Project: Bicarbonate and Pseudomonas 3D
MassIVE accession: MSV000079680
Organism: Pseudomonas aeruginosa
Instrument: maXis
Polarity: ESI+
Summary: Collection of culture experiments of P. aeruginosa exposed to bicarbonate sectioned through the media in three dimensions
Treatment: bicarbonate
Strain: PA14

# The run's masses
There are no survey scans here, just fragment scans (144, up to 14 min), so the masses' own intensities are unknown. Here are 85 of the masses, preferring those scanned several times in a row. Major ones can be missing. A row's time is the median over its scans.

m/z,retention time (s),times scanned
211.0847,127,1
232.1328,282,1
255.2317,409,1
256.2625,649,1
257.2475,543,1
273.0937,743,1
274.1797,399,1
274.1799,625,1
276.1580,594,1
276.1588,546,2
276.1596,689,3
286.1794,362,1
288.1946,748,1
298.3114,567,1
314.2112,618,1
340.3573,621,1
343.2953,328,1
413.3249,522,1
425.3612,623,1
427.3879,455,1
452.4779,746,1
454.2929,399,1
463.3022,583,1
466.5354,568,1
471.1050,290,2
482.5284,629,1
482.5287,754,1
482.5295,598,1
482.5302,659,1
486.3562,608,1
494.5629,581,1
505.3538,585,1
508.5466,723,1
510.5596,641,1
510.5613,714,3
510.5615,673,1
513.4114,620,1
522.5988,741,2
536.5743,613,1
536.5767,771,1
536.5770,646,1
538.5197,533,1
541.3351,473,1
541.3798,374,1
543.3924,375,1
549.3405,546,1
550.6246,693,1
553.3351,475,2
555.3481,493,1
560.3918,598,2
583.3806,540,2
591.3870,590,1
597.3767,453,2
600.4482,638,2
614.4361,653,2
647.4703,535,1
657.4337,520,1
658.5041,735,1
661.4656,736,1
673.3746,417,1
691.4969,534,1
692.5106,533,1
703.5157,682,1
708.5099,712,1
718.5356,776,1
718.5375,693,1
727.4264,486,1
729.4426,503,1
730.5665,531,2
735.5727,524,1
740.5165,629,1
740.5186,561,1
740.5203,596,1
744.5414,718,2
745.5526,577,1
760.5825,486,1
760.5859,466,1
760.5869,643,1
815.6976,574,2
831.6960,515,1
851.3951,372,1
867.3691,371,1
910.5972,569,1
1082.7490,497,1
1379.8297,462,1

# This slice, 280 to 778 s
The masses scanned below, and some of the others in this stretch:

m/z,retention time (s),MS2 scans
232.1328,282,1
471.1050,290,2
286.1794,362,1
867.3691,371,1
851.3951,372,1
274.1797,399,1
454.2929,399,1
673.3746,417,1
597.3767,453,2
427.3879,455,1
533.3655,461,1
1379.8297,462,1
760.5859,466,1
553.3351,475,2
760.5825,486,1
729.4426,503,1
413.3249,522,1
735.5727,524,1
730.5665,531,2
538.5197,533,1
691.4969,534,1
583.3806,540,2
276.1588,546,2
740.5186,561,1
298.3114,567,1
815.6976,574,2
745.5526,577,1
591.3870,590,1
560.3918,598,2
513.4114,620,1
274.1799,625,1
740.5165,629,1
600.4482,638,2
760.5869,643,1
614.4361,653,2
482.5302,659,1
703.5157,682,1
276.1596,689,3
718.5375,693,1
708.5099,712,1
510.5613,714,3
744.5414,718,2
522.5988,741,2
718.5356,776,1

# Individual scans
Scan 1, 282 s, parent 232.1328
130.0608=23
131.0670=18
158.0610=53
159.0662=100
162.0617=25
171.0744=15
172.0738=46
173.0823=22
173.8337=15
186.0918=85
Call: Likely formula C14H17NO2 ([M+H]+, ion C14H18NO2+). Some main peaks are unassigned, so the spectrum may be mixed.

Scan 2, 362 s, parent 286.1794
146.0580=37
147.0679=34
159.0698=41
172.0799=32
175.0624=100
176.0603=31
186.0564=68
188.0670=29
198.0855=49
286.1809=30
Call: Ion formula probably C18H24NO2+. Some main peaks are unassigned, so the spectrum may be mixed.

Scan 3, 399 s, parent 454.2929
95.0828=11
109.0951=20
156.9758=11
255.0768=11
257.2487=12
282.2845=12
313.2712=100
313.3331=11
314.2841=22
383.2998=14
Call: Fragments are those of a lysophosphatidylethanolamine. Mass fits LPE 16:0, C21H44NO7P, as [M+H]+.
Annotated peaks:
- 313.2712 C19H37O3+
- 257.2487 C16H33O2+

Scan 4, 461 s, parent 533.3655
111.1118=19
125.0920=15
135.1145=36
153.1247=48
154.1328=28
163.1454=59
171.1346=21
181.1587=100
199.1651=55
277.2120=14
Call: Ion formula probably C28H53O9+. Some main peaks are unassigned, so the spectrum may be mixed.

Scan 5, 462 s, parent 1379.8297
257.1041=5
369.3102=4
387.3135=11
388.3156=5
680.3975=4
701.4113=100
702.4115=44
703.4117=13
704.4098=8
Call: Ion formula probably C68H124NaO26+. Another ion of the same compound would help confirm this. Some main peaks are unassigned, so the spectrum may be mixed.

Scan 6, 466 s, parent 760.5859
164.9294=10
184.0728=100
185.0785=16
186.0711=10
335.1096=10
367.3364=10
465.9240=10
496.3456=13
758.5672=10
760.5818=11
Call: Lipid: PC 34:1 (C42H82NO8P, [M+H]+).
Annotated peaks:
- 760.5818 C42H83NO8P+ (precursor)
- 367.3364 C27H43+
- 184.0728 C5H15NO4P+

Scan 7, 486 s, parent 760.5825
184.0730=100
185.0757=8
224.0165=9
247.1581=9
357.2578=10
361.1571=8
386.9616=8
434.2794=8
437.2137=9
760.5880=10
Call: [M+H]+ of PC 34:1, C42H82NO8P (rule-based lipid annotation). Only the total of carbons and double bonds is known.
Annotated peaks:
- 760.5880 C42H83NO8P+ (precursor)
- 357.2578 C27H33+
- 184.0730 C5H15NO4P+

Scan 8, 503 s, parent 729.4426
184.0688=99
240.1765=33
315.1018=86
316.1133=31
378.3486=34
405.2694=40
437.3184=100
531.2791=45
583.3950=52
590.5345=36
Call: Ion formula probably C36H66NaO13+. Another ion of the same compound would help confirm this.

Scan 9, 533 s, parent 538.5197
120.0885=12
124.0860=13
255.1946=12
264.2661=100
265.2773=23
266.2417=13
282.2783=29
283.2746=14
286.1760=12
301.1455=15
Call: Cer 18:1;O2/16:0, C34H67NO3, [M+H]+; ceramide by its class-specific fragments.
Annotated peaks:
- 282.2783 C18H36NO+
- 264.2661 C18H34N+
- 255.1946 C15H27O3+

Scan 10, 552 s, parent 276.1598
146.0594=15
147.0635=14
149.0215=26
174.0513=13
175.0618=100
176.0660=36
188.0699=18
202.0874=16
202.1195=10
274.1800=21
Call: Likely formula C16H21NO3 ([M+H]+, ion C16H22NO3+).
Annotated peaks:
- 202.0874 C12H12NO2+ (loss of C4H10O)
- 188.0699 C11H10NO2+ (loss of C5H12O)
- 175.0618 C10H9NO2+•
- 146.0594 C9H8NO+
Possible structures for C16H21NO3 [M+H]+ (probability):
- 3-hydroxy-2-(7-hydroxyheptyl)-1H-quinolin-4-one, OCCCCCCCc1nc2ccccc2c(O)c1O (in silico): 10%
- other: 90%

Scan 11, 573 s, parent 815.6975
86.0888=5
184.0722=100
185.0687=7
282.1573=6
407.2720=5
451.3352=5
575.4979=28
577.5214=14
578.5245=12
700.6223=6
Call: [M+H]+ of SM 42:1;O2, C47H95N2O6P (rule-based lipid annotation). Sum composition; the individual chains are not resolved.
Annotated peaks:
- 578.5245 C33H73NO4P+
- 185.0687 C4H14N2O4P+
- 184.0722 C5H15NO4P+

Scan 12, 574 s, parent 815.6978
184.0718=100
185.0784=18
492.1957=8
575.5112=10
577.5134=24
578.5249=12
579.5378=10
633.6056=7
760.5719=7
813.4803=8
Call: Level 3: SM 42:1;O2 | C47H95N2O6P | [M+H]+. Sum composition; the individual chains are not resolved.
Annotated peaks:
- 578.5249 C33H73NO4P+
- 184.0718 C5H15NO4P+

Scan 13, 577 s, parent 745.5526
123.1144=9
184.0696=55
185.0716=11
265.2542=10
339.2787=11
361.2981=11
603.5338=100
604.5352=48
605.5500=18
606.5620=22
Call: Ion formula probably C40H78N2O8P+.
Annotated peaks:
- 265.2542 C18H33O+

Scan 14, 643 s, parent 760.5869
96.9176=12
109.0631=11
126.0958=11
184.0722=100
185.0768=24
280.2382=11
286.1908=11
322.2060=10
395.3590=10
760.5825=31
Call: Fragments are those of a phosphatidylcholine. Mass fits PC 34:1, C42H82NO8P, as [M+H]+.
Annotated peaks:
- 760.5825 C42H83NO8P+ (precursor)
- 184.0722 C5H15NO4P+

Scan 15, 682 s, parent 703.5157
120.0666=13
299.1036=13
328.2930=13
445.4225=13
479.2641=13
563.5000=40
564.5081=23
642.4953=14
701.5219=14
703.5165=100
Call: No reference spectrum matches. No confident formula.

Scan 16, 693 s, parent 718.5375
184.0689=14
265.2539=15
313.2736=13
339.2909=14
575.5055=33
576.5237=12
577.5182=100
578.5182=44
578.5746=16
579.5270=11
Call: Composition C39H77NO8P+; not identified further.
Annotated peaks:
- 577.5182 C37H69O4+
- 575.5055 C37H67O4+
- 313.2736 C19H37O3+
- 265.2539 C18H33O+

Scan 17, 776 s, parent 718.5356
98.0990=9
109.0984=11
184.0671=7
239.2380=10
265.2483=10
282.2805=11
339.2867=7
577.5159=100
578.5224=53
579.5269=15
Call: Level 3: PE 34:1 | C39H76NO8P | [M+H]+. Sum composition; the individual chains are not resolved.
Annotated peaks:
- 578.5224 C33H73NO4P+
- 577.5159 C37H69O4+
- 339.2867 C21H39O3+
- 282.2805 C18H36NO+
- 239.2380 C16H31O+

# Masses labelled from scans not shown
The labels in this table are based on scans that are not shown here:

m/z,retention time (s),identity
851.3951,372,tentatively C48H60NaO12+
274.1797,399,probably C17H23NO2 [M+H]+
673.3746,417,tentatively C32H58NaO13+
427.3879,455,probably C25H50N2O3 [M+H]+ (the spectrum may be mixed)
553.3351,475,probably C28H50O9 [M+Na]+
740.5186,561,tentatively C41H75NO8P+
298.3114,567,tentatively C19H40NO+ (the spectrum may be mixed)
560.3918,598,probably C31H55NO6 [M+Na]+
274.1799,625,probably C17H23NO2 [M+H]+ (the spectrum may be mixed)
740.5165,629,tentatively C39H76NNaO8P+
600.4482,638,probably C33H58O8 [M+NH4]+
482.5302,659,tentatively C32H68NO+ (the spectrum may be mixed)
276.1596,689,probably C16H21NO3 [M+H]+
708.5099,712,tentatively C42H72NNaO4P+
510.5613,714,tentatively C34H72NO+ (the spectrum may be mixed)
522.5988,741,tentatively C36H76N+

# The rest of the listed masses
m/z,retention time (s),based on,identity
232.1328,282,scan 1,probably C14H17NO2 [M+H]+ (the spectrum may be mixed)
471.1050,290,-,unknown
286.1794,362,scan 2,tentatively C18H24NO2+ (the spectrum may be mixed)
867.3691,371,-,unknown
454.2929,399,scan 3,"LPE 16:0, C21H44NO7P [M+H]+"
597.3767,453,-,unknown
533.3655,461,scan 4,tentatively C28H53O9+ (the spectrum may be mixed)
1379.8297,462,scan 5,tentatively C68H124NaO26+ (the spectrum may be mixed)
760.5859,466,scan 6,"PC 34:1, C42H82NO8P [M+H]+"
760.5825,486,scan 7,"PC 34:1, C42H82NO8P [M+H]+"
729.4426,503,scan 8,tentatively C36H66NaO13+
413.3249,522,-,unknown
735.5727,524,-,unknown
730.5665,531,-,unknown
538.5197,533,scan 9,"Cer 18:1;O2/16:0, C34H67NO3 [M+H]+"
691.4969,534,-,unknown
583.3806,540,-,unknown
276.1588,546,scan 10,probably C16H21NO3 [M+H]+
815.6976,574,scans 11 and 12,"SM 42:1;O2, C47H95N2O6P [M+H]+"
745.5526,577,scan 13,tentatively C40H78N2O8P+
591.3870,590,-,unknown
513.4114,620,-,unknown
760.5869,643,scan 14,"PC 34:1, C42H82NO8P [M+H]+"
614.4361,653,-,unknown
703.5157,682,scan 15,unknown
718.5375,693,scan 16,C39H77NO8P+
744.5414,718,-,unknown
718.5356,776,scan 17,"PE 34:1, C39H76NO8P [M+H]+"